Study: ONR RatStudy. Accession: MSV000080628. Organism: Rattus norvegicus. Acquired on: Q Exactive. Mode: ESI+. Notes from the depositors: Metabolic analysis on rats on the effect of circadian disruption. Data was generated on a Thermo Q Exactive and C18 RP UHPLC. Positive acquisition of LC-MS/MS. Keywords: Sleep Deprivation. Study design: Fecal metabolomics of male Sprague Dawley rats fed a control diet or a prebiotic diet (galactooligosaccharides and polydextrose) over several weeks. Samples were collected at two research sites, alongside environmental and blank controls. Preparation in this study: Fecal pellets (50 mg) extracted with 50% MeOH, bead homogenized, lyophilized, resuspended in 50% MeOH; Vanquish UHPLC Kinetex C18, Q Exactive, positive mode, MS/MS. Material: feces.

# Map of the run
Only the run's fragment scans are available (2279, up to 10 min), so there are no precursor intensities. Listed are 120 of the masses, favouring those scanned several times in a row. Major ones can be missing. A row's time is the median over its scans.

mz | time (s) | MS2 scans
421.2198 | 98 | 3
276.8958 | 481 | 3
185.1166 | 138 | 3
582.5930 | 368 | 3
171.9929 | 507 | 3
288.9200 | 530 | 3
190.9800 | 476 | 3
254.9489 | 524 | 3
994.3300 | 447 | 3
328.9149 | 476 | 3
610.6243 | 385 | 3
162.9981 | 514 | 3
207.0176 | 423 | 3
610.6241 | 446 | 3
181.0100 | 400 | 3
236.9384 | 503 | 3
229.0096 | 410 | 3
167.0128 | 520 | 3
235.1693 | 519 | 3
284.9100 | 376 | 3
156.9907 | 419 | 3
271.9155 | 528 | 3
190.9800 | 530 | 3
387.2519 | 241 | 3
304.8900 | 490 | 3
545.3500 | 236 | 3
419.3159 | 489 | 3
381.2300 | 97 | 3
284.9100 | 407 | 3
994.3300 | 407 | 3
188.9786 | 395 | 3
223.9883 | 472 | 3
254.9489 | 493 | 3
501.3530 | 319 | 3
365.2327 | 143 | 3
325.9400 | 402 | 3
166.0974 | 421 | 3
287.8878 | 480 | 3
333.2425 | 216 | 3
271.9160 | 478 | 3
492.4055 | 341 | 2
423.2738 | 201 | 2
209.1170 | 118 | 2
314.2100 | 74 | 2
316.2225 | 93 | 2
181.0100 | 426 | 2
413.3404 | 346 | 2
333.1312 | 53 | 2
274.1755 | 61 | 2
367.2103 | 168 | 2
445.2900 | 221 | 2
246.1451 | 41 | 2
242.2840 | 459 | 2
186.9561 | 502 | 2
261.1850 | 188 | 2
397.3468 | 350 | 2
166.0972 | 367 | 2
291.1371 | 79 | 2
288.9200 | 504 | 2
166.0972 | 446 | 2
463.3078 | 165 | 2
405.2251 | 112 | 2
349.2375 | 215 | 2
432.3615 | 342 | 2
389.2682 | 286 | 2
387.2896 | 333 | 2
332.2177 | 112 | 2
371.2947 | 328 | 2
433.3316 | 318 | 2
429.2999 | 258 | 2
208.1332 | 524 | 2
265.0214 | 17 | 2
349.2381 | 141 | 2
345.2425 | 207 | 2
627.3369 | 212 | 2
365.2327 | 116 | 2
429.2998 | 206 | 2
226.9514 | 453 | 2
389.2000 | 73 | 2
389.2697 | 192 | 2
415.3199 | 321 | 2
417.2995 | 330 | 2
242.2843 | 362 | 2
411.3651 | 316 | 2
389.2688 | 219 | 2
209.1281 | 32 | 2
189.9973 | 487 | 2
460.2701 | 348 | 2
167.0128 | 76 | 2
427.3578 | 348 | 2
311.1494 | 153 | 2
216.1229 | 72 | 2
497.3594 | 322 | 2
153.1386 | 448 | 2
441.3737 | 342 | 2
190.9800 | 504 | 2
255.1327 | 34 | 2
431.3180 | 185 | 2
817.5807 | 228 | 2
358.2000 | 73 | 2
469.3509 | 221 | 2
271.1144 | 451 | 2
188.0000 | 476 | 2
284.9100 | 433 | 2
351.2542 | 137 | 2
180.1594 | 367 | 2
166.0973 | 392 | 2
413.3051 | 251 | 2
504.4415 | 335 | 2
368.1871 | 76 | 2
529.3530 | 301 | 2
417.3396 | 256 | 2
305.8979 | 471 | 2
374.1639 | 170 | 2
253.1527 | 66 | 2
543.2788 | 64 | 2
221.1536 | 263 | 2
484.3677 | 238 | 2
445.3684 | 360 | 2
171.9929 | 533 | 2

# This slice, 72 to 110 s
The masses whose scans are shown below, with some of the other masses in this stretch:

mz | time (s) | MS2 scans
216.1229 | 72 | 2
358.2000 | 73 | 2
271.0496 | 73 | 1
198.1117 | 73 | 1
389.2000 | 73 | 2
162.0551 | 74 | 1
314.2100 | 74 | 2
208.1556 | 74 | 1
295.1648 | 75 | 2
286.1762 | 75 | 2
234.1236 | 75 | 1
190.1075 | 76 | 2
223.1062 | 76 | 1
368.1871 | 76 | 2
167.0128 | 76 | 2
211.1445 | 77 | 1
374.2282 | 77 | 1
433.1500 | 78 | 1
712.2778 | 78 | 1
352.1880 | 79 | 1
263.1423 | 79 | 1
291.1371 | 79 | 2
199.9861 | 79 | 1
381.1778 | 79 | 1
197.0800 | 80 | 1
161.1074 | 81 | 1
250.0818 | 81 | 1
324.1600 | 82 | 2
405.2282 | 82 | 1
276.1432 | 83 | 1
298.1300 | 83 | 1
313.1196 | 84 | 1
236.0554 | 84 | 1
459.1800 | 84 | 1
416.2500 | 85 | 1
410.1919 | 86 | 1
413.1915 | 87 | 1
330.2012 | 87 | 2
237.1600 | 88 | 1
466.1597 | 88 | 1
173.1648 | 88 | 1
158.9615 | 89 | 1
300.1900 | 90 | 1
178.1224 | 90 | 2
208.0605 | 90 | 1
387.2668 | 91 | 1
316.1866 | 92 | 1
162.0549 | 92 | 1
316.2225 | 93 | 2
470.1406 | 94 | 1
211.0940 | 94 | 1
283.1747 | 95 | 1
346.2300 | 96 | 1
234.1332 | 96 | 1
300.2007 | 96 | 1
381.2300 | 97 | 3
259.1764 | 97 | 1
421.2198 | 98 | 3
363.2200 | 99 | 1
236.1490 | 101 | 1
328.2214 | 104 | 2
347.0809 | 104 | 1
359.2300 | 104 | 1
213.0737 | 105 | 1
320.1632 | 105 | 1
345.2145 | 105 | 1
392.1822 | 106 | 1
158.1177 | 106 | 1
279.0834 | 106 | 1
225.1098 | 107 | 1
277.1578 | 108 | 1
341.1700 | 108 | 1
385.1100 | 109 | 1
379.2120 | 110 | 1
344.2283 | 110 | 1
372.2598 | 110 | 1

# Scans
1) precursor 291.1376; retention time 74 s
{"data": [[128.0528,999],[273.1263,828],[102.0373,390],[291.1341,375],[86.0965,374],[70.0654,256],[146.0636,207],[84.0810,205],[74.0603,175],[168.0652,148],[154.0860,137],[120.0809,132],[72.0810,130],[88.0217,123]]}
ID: Ion formula probably C12H23N2O4S+. This ion alone may not settle the call. Confidence 0.76.
Peak formulas, by exact mass: 70.0654 = C4H8N+; 72.0810 = C4H10N+; 74.0603 = C3H8NO+; 84.0810 = C5H10N+; 86.0965 = C5H12N+; 88.0217 = C3H6NS+; 102.0373 = C4H8NS+ (C8H15NO4 lost); 120.0809 = C8H10N+; 128.0528 = C6H10NS+ (C6H13NO4 lost); 146.0636 = C6H12NOS+ (C6H11NO3 lost); 154.0860 = C8H12NO2+ (C4H11NO2S lost); 168.0652 = C8H10NO3+; 273.1263 = C12H21N2O3S+ (H2O lost); 291.1341 = C12H23N2O4S+ (precursor)

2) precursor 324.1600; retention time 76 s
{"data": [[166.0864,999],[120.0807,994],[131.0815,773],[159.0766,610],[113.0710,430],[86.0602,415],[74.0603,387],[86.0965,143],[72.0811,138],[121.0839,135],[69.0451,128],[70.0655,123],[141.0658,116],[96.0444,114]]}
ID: Small ions: 120.0807 C8H10N+, 113.0710 C5H9N2O+, 86.0965 C5H12N+, 86.0602 C4H8NO+, 74.0603 C3H8NO+, 72.0811 C4H10N+, 70.0655 C4H8N+, 69.0451 C3H5N2+.

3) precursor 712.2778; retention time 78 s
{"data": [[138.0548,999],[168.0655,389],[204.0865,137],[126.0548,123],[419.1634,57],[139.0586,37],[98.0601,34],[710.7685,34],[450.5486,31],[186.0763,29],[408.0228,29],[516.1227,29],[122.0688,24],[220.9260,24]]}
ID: Likely formula C28H45N3O18 ([M+H]+, ion C28H46N3O18+). Confidence 0.73.
Peak formulas, by exact mass: 126.0548 = C6H8NO2+; 138.0548 = C7H8NO2+; 168.0655 = C8H10NO3+; 204.0865 = C8H14NO5+

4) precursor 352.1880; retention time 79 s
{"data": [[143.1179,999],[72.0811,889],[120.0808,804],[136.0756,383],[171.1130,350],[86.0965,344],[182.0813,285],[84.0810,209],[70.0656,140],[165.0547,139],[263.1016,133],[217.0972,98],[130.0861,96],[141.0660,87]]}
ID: [M+H]+ of C17H25N3O5; a weak lead is Val-Ala-Tyr, CC(NC(=O)C(N)C(C)C)C(=O)NC(Cc1ccc(O)cc1)C(=O)O or something close to it. Confidence 0.52.
Structure candidates for C17H25N3O5 [M+H]+, most likely first: Val-Ala-Tyr, CC(NC(=O)C(N)C(C)C)C(=O)NC(Cc1ccc(O)cc1)C(=O)O, p=0.36; Ala-Val-Tyr, CC(N)C(=O)NC(C(=O)NC(Cc1ccc(O)cc1)C(=O)O)C(C)C, p=0.03; not listed, p=0.61
Peak formulas, by exact mass: 70.0656 = C4H8N+; 72.0811 = C4H10N+; 84.0810 = C5H10N+; 86.0965 = C5H12N+; 120.0808 = C8H10N+; 130.0861 = C6H12NO2+; 136.0756 = C8H10NO+; 141.0660 = C6H9N2O2+; 143.1179 = C7H15N2O+; 165.0547 = C9H9O3+ (C8H17N3O2 lost); 171.1130 = C8H15N2O2+ (C9H11NO3 lost); 182.0813 = C9H12NO3+ (C8H14N2O2 lost); 217.0972 = C12H13N2O2+ (C5H13NO3 lost); 263.1016 = C13H15N2O4+ (C4H11NO lost)

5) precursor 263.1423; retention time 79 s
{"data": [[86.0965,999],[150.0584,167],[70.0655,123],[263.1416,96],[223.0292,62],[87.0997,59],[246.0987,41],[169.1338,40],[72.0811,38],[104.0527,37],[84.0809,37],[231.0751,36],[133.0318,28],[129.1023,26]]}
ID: [M+H]+ of C11H22N2O3S; probably Leu-met, CSCCC(NC(=O)C(N)CC(C)C)C(=O)O or a near isomer. Confidence 0.74. Likely class: Carboxylic acids and derivatives.
Structure candidates for C11H22N2O3S [M+H]+, most likely first: Leu-met, CSCCC(NC(=O)C(N)CC(C)C)C(=O)O, p=0.18; H-Ile-Met-OH, CCC(C)C(N)C(=O)NC(CCSC)C(=O)O, p=0.10; not listed, p=0.72
Peak formulas, by exact mass: 70.0655 = C4H8N+ (C7H15NO3S lost); 86.0965 = C5H12N+ (C6H11NO3S lost); 150.0584 = C5H12NO2S+ (C6H11NO lost); 263.1416 = C11H23N2O3S+ (precursor)

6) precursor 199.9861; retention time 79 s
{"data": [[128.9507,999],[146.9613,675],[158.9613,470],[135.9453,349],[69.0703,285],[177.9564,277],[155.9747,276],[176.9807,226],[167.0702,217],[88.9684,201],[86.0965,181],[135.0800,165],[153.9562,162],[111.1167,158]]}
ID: Likely iron adduct ion: FeC3H9N2O3Na+. This scan alone may not settle the call. Confidence 0.94.

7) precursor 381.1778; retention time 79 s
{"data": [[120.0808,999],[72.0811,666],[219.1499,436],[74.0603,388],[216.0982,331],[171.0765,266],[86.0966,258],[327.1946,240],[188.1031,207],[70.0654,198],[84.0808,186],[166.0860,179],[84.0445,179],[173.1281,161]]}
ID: [M+H]+ of C17H24N4O6; a weak lead is Asn-Thr-Phe, CC(O)C(NC(=O)C(N)CC(N)=O)C(=O)NC(Cc1ccccc1)C(=O)O or something close to it. This scan alone may not settle the call. Confidence 0.56.
Peak formulas, by exact mass: 70.0654 = C4H8N+; 72.0811 = C4H10N+; 74.0603 = C3H8NO+; 84.0445 = C4H6NO+; 84.0808 = C5H10N+; 86.0966 = C5H12N+; 120.0808 = C8H10N+; 166.0860 = C9H12NO2+; 171.0765 = C7H11N2O3+; 173.1281 = C8H17N2O2+; 188.1031 = C7H14N3O3+ (C10H11NO3 lost); 216.0982 = C8H14N3O4+ (C9H11NO2 lost); 219.1499 = C13H19N2O+ (C4H6N2O5 lost)

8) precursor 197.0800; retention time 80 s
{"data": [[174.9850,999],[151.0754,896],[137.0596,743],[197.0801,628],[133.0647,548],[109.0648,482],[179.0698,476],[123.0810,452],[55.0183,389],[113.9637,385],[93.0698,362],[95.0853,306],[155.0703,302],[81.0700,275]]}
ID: Losses from the precursor: H2O to 179.0698, CH2O2 to 151.0754, C2H4O2 to 137.0596, CH2O2 + H2O to 133.0647. Small ions: 95.0853 C7H11+, 93.0698 C7H9+, 81.0700 C6H9+, 55.0183 C3H3O+.

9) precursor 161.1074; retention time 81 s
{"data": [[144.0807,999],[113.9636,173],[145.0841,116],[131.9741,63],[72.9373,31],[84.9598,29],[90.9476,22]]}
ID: Losses from the precursor: NH3 to 144.0807. Small ions: 144.0807 C10H10N+. Tentative formulas, best first: C10H13N2+ 0.68. Top candidate: [M+H]+ of C10H12N2.

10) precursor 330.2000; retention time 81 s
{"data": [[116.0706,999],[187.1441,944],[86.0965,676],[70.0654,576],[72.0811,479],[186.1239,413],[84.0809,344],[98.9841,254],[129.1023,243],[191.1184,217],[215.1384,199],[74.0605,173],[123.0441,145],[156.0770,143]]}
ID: Likely formula C15H27N3O5 ([M+H]+, ion C15H28N3O5+). Confidence 0.96. Likely class: Carboxylic acids and derivatives.
Structure candidates for C15H27N3O5 [M+H]+, most likely first: Thr-Ile-Pro, CCC(C)C(NC(=O)C(N)C(C)O)C(=O)N1CCCC1C(=O)O, p=0.10; Thr-Leu-Pro, CC(C)CC(NC(=O)C(N)C(C)O)C(=O)N1CCCC1C(=O)O, p=0.07; not listed, p=0.83
Peak formulas, by exact mass: 70.0654 = C4H8N+; 72.0811 = C4H10N+; 74.0605 = C3H8NO+; 84.0809 = C5H10N+; 86.0965 = C5H12N+; 116.0706 = C5H10NO2+; 123.0441 = C7H7O2+; 129.1023 = C6H13N2O+; 156.0770 = C6H10N3O2+ (C9H18O3 lost); 186.1239 = C8H16N3O2+ (C7H12O3 lost); 187.1441 = C9H19N2O2+ (C6H9NO3 lost); 215.1384 = C10H19N2O3+ (C5H9NO2 lost)

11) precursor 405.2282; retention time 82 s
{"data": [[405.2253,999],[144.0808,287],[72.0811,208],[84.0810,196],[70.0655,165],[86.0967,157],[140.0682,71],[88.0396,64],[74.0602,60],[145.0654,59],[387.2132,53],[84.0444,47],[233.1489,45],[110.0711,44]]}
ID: Ion formula probably C24H29N4O2+. Confidence 0.61.
Peak formulas, by exact mass: 70.0655 = C4H8N+; 72.0811 = C4H10N+; 74.0602 = C3H8NO+; 84.0444 = C4H6NO+; 84.0810 = C5H10N+; 86.0967 = C5H12N+; 88.0396 = C3H6NO2+; 110.0711 = C5H8N3+; 140.0682 = C5H8N4O+•; 144.0808 = C10H10N+; 145.0654 = C10H9O+; 405.2253 = C24H29N4O2+ (precursor)

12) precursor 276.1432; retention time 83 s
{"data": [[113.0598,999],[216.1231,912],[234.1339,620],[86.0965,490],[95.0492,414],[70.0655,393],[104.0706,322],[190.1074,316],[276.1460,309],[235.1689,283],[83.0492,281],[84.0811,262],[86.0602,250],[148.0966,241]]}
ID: Likely formula C12H21NO6 ([M+H]+, ion C12H22NO6+). Confidence 0.88.
Peak formulas, by exact mass: 70.0655 = C4H8N+; 83.0492 = C5H7O+ (C7H15NO5 lost); 84.0811 = C5H10N+ (C7H12O6 lost); 86.0602 = C4H8NO+ (C8H14O5 lost); 86.0965 = C5H12N+ (C7H10O6 lost); 95.0492 = C6H7O+ (C6H15NO5 lost); 104.0706 = C4H10NO2+ (C8H12O4 lost); 113.0598 = C6H9O2+ (C6H13NO4 lost); 148.0966 = C6H14NO3+ (C6H8O3 lost); 190.1074 = C8H16NO4+ (C4H6O2 lost); 216.1231 = C10H18NO4+ (C2H4O2 lost); 234.1339 = C10H20NO5+ (C2H2O lost); 276.1460 = C12H22NO6+ (precursor)

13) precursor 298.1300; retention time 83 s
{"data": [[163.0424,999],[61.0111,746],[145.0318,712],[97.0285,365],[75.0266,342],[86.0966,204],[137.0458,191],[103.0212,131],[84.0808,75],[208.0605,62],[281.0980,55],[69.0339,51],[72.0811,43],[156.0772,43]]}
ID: Small ions: 86.0966 C5H12N+, 84.0808 C5H10N+.

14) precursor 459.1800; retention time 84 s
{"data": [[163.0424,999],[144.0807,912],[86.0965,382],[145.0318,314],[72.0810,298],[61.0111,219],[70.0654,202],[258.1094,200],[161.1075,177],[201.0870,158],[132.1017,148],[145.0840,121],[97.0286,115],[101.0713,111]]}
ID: Small ions: 144.0807 C10H10N+, 101.0713 C4H9N2O+, 86.0965 C5H12N+, 72.0810 C4H10N+, 70.0654 C4H8N+.

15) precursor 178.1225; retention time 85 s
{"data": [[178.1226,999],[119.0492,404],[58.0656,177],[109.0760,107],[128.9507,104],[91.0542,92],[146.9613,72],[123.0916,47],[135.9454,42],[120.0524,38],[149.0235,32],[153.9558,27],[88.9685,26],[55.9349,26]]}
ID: Tentatively trimethyl(phenacyl)azanium, C[N+](C)(C)CC(=O)c1ccccc1 (C11H16NO, [M]+). Confidence 0.60.
Structure candidates for C11H16NO [M]+, most likely first: trimethyl(phenacyl)azanium, C[N+](C)(C)CC(=O)c1ccccc1, p=0.60; not listed, p=0.40
Peak formulas, by exact mass: 58.0656 = C3H8N+ (C8H8O lost); 91.0542 = C7H7+ (C4H9NO lost); 119.0492 = C8H7O+ (C3H9N lost); 178.1226 = C11H16NO+ (precursor)

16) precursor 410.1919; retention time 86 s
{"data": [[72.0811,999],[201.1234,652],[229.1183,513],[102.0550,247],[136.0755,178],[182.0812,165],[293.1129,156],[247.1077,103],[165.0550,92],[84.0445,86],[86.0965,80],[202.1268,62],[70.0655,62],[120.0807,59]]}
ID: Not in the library, but it fragments like Glu-Val-Phe (CC(C)C(NC(=O)C(N)CCC(=O)O)C(=O)NC(Cc1ccccc1)C(=O)O) offset by +15.9949 = +O. (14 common, 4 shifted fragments) So [M+H]+ of C19H27N3O7. The scaffold is a hypothesis.
Peak formulas, by exact mass: 70.0655 = C4H8N+; 72.0811 = C4H10N+; 84.0445 = C4H6NO+; 86.0965 = C5H12N+; 102.0550 = C4H8NO2+; 120.0807 = C8H10N+; 136.0755 = C8H10NO+; 165.0550 = C9H9O3+; 182.0812 = C9H12NO3+; 201.1234 = C9H17N2O3+; 229.1183 = C10H17N2O4+ (C9H11NO3 lost)

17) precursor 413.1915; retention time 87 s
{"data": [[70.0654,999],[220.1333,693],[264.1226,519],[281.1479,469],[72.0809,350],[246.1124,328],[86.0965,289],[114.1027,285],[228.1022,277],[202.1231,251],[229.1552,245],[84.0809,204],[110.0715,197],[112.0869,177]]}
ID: Losses from the precursor: C5H8O4 to 281.1479. Small ions: 86.0965 C5H12N+, 84.0809 C5H10N+, 72.0809 C4H10N+, 70.0654 C4H8N+.

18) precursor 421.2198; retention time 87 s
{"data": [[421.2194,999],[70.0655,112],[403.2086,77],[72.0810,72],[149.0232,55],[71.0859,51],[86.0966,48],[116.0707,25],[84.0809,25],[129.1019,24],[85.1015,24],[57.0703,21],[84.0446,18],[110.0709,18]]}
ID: Losses from the precursor: H2O to 403.2086. Small ions: 116.0707 C5H10NO2+, 86.0966 C5H12N+, 85.1015 C6H13+, 84.0809 C5H10N+, 84.0446 C4H6NO+, 72.0810 C4H10N+, 71.0859 C5H11+, 70.0655 C4H8N+, 57.0703 C4H9+. Tentative formulas, best first: C18H33N2O9+ 0.13.

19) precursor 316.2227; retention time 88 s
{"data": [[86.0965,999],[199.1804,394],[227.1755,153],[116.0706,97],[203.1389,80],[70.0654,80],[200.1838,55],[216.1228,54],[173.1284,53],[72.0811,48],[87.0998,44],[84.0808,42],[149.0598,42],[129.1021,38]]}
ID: Likely formula C15H29N3O4 ([M+H]+, ion C15H30N3O4+). This scan alone may not settle the call. Confidence 0.84.
Peak formulas, by exact mass: 70.0654 = C4H8N+; 72.0811 = C4H10N+; 84.0808 = C5H10N+; 86.0965 = C5H12N+; 116.0706 = C5H10NO2+; 149.0598 = C9H9O2+; 173.1284 = C8H17N2O2+ (C7H13NO2 lost); 199.1804 = C11H23N2O+ (C4H7NO3 lost); 203.1389 = C9H19N2O3+ (C6H11NO lost); 216.1228 = C10H18NO4+ (C5H12N2 lost); 227.1755 = C12H23N2O2+ (C3H7NO2 lost)

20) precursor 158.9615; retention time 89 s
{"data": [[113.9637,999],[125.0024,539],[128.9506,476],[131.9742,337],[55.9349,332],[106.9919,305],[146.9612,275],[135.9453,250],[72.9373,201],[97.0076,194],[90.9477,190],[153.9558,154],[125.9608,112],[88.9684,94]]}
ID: Likely salt cluster ion. Confidence 0.80.

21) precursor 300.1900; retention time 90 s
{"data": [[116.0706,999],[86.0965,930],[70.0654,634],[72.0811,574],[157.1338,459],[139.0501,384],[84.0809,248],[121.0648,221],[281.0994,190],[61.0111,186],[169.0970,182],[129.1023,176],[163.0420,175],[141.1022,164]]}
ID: Likely formula C14H25N3O4 ([M+H]+, ion C14H26N3O4+). Confidence 0.94. Likely class: Carboxylic acids and derivatives.
Structure candidates for C14H25N3O4 [M+H]+, most likely first: Ala-Ile-Pro, CCC(C)C(NC(=O)C(C)N)C(=O)N1CCCC1C(=O)O, p=0.50; Ala-Leu-Pro, CC(C)CC(NC(=O)C(C)N)C(=O)N1CCCC1C(=O)O, p=0.04; Leu-Ala-Pro, CC(C)CC(N)C(=O)NC(C)C(=O)N1CCCC1C(=O)O, p=0.03; not listed, p=0.43
Peak formulas, by exact mass: 70.0654 = C4H8N+; 72.0811 = C4H10N+; 84.0809 = C5H10N+; 86.0965 = C5H12N+; 116.0706 = C5H10NO2+ (C9H16N2O2 lost); 121.0648 = C8H9O+ (C6H17N3O3 lost); 129.1023 = C6H13N2O+ (C8H13NO3 lost); 139.0501 = C6H7N2O2+ (C8H19NO2 lost); 141.1022 = C7H13N2O+ (C7H13NO3 lost); 157.1338 = C8H17N2O+ (C6H9NO3 lost); 169.0970 = C8H13N2O2+ (C6H13NO2 lost)

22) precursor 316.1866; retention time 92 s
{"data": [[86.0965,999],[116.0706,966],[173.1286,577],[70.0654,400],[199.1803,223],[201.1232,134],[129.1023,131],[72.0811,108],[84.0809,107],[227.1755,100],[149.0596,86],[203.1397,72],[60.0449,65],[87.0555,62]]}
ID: Likely formula C14H25N3O5 ([M+H]+, ion C14H26N3O5+). Confidence 0.99. Likely class: Carboxylic acids and derivatives.
Structure candidates for C14H25N3O5 [M+H]+, most likely first: Ser-Ile-Pro, CCC(C)C(NC(=O)C(N)CO)C(=O)N1CCCC1C(=O)O, p=0.17; Ser-Leu-Pro, CC(C)CC(NC(=O)C(N)CO)C(=O)N1CCCC1C(=O)O, p=0.05; Ile-Ser-Pro, CCC(C)C(N)C(=O)NC(CO)C(=O)N1CCCC1C(=O)O, p=0.05; not listed, p=0.73
Peak formulas, by exact mass: 60.0449 = C2H6NO+; 70.0654 = C4H8N+; 72.0811 = C4H10N+; 84.0809 = C5H10N+; 86.0965 = C5H12N+; 87.0555 = C3H7N2O+; 116.0706 = C5H10NO2+; 129.1023 = C6H13N2O+ (C8H13NO4 lost); 149.0596 = C9H9O2+; 173.1286 = C8H17N2O2+ (C6H9NO3 lost); 199.1803 = C11H23N2O+ (C3H3NO4 lost); 201.1232 = C9H17N2O3+ (C5H9NO2 lost); 203.1397 = C9H19N2O3+ (C5H7NO2 lost); 227.1755 = C12H23N2O2+ (C2H3NO3 lost)

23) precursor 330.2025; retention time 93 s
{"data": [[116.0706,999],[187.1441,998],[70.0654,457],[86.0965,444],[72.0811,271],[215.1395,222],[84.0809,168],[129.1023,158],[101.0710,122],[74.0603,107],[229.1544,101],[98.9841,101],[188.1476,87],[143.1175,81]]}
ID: Likely formula C15H27N3O5 ([M+H]+, ion C15H28N3O5+). Confidence 0.97. Likely class: Carboxylic acids and derivatives.
Structure candidates for C15H27N3O5 [M+H]+, most likely first: Thr-Ile-Pro, CCC(C)C(NC(=O)C(N)C(C)O)C(=O)N1CCCC1C(=O)O, p=0.17; Thr-Leu-Pro, CC(C)CC(NC(=O)C(N)C(C)O)C(=O)N1CCCC1C(=O)O, p=0.09; not listed, p=0.74
Peak formulas, by exact mass: 70.0654 = C4H8N+; 72.0811 = C4H10N+; 74.0603 = C3H8NO+; 84.0809 = C5H10N+; 86.0965 = C5H12N+; 101.0710 = C4H9N2O+; 116.0706 = C5H10NO2+; 129.1023 = C6H13N2O+; 143.1175 = C7H15N2O+ (C8H13NO4 lost); 187.1441 = C9H19N2O2+ (C6H9NO3 lost); 215.1395 = C10H19N2O3+ (C5H9NO2 lost); 229.1544 = C11H21N2O3+ (C4H7NO2 lost)

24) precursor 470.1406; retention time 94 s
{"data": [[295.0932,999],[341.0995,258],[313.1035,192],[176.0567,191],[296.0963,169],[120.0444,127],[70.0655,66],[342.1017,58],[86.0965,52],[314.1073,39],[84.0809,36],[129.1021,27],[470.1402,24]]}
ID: Likely formula C20H19N7O7 ([M+H]+, ion C20H20N7O7+). Confidence 0.99. Likely class: Carboxylic acids and derivatives.
Structure candidates for C20H19N7O7 [M+H]+, most likely first: N=c1nc(O)c2nc(CN(C=O)c3ccc(C(=O)NC(CCC(=O)O)C(=O)O)cc3)cnc2[nH]1, p=0.45; not listed, p=0.55
Peak formulas, by exact mass: 70.0655 = C4H8N+; 86.0965 = C5H12N+; 120.0444 = C7H6NO+; 341.0995 = C15H13N6O4+ (C5H7NO3 lost); 470.1402 = C20H20N7O7+ (precursor)

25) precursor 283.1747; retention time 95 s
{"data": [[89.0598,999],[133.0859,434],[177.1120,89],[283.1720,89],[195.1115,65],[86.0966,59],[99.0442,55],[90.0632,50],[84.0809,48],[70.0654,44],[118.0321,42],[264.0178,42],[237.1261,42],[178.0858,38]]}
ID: [M+H]+ of C12H26O7, probably Hexaethylene glycol, OCCOCCOCCOCCOCCOCCO. Confidence 0.80. Likely class: Organooxygen compounds.
Structure candidates for C12H26O7 [M+H]+, most likely first: Hexaethylene glycol, OCCOCCOCCOCCOCCOCCO, p=0.80; not listed, p=0.20
Peak formulas, by exact mass: 89.0598 = C4H9O2+ (C8H18O5 lost); 99.0442 = C5H7O2+; 133.0859 = C6H13O3+ (C6H14O4 lost); 177.1120 = C8H17O4+ (C4H10O3 lost); 283.1720 = C12H27O7+ (precursor)

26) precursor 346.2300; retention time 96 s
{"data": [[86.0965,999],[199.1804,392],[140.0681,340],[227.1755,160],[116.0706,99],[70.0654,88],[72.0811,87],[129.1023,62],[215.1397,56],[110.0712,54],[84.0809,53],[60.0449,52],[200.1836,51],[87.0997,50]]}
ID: Likely formula C16H31N3O5 ([M+H]+, ion C16H32N3O5+). Confidence 0.98. Likely class: Polypeptides.
Peak formulas, by exact mass: 60.0449 = C2H6NO+; 70.0654 = C4H8N+; 72.0811 = C4H10N+; 84.0809 = C5H10N+; 86.0965 = C5H12N+; 110.0712 = C5H8N3+; 116.0706 = C5H10NO2+; 129.1023 = C6H13N2O+; 199.1804 = C11H23N2O+ (C5H9NO4 lost); 215.1397 = C10H19N2O3+ (C6H13NO2 lost); 227.1755 = C12H23N2O2+ (C4H9NO3 lost)

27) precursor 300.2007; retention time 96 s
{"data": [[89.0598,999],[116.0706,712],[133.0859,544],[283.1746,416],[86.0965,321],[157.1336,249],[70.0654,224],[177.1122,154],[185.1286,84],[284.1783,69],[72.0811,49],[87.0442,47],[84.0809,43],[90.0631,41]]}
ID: Elutes with scan 25, and the two masses fit one molecule, C12H26O7, as [M+H]+ there and [M+NH4]+ here. That would make the ion C12H30NO7+.
Peak formulas, by exact mass: 87.0442 = C4H7O2+; 89.0598 = C4H9O2+; 133.0859 = C6H13O3+; 283.1746 = C12H27O7+ (NH3 lost)

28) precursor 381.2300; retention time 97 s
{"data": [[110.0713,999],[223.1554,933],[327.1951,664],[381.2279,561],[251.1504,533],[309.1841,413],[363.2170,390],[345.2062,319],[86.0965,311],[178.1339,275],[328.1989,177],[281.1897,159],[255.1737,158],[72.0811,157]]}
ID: Small ions: 86.0965 C5H12N+, 72.0811 C4H10N+. Tentative formulas, best first: C22H29N4O2+ 0.16.

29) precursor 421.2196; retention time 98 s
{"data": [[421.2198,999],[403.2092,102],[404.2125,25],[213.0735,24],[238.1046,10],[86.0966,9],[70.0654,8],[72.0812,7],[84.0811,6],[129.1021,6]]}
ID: Ion formula probably C21H34NaO7+. This scan alone may not settle the call. Confidence 0.71.
Peak formulas, by exact mass: 213.0735 = C8H14NaO5+; 403.2092 = C21H32NaO6+ (H2O lost); 421.2198 = C21H34NaO7+ (precursor)

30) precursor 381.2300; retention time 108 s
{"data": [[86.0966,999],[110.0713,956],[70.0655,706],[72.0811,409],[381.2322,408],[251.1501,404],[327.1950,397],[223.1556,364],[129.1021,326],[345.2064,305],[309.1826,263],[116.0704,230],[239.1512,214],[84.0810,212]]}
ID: Small ions: 116.0704 C5H10NO2+, 86.0966 C5H12N+, 84.0810 C5H10N+, 72.0811 C4H10N+, 70.0655 C4H8N+. Tentative formulas, best first: C22H29N4O2+ 0.14.

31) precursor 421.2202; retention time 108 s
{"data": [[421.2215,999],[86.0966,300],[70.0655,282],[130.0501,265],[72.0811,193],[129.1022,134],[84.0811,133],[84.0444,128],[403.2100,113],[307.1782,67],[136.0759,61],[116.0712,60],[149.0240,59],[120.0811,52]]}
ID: Losses from the precursor: H2O to 403.2100. Small ions: 130.0501 C5H8NO3+, 120.0811 C8H10N+, 116.0712 C5H10NO2+, 86.0966 C5H12N+, 84.0811 C5H10N+, 84.0444 C4H6NO+, 72.0811 C4H10N+, 70.0655 C4H8N+.

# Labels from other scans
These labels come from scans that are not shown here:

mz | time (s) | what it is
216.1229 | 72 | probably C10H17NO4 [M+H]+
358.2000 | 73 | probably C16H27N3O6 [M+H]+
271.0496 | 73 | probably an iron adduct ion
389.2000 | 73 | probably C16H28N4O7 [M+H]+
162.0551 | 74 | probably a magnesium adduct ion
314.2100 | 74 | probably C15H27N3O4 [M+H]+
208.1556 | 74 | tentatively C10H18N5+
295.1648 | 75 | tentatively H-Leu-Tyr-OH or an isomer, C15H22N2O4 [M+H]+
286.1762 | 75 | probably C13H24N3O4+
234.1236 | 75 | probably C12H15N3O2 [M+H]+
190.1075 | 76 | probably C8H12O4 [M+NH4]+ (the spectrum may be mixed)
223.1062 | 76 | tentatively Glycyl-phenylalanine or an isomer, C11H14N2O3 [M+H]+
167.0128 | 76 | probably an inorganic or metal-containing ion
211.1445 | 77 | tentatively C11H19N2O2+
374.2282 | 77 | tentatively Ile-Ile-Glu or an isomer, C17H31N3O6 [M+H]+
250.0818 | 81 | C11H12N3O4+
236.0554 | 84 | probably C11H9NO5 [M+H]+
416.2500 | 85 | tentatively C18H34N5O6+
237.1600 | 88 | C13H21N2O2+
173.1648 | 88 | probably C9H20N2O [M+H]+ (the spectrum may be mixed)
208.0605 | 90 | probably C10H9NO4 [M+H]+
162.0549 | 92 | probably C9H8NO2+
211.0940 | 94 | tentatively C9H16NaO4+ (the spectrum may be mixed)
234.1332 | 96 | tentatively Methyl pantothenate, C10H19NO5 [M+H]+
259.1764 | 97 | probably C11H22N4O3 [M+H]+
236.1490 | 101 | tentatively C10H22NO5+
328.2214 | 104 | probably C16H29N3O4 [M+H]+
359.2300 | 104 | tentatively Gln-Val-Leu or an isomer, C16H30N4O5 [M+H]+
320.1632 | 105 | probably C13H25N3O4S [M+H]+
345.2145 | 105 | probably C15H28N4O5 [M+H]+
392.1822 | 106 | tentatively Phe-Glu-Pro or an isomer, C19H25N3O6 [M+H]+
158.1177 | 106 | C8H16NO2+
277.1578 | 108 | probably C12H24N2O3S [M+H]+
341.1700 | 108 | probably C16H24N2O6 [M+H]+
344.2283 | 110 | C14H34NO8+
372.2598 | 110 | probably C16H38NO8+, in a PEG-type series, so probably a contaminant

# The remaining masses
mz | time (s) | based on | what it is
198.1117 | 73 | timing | probably [M+H-H2O]+ of the molecule that gives 216.1229 (C10H17NO4)
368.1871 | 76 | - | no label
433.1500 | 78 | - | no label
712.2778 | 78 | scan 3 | probably C28H45N3O18 [M+H]+
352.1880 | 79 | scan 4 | tentatively Val-Ala-Tyr or an isomer, C17H25N3O5 [M+H]+
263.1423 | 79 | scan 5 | likely Leu-met or an isomer, C11H22N2O3S [M+H]+
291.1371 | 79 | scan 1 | tentatively C12H23N2O4S+
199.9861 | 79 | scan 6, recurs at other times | probably an iron adduct ion (perhaps background, or a peak's tail)
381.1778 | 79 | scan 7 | tentatively Asn-Thr-Phe or an isomer, C17H24N4O6 [M+H]+
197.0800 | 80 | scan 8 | no label
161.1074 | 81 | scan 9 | no label
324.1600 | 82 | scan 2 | no label
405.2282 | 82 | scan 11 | tentatively C24H29N4O2+
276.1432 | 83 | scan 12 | probably C12H21NO6 [M+H]+
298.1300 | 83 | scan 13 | no label
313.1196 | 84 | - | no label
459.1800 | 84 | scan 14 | no label
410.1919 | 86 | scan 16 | probably C19H27N3O7 [M+H]+
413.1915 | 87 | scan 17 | no label
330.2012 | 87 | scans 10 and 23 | probably C15H27N3O5 [M+H]+
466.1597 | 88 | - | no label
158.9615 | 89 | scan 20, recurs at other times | probably a salt cluster ion (perhaps background, or a peak's tail)
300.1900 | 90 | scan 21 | probably C14H25N3O4 [M+H]+
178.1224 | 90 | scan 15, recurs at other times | tentatively trimethyl(phenacyl)azanium, C11H16NO [M]+ (perhaps background, or a peak's tail)
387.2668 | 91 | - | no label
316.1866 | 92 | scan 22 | probably C14H25N3O5 [M+H]+
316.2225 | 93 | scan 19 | probably C15H29N3O4 [M+H]+
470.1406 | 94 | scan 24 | probably C20H19N7O7 [M+H]+
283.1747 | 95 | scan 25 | likely Hexaethylene glycol, C12H26O7 [M+H]+, usually a lab contaminant
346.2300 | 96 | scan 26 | probably C16H31N3O5 [M+H]+
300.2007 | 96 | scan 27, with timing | probably [M+NH4]+ of the molecule that gives 283.1747 (likely Hexaethylene glycol), usually a lab contaminant
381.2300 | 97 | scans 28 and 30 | no label
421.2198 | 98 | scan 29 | tentatively C21H34NaO7+
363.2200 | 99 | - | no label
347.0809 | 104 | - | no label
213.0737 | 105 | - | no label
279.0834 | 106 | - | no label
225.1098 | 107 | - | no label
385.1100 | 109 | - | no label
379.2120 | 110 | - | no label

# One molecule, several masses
- At 72 s, 2 masses probably come from one molecule, C10H17NO4: 216.1229 [M+H]+ and 198.1117 [M+H-H2O]+.
- At 95 s, 2 masses probably come from one molecule, likely Hexaethylene glycol (C12H26O7), usually a lab contaminant: 283.1747 [M+H]+ and 300.2007 [M+NH4]+.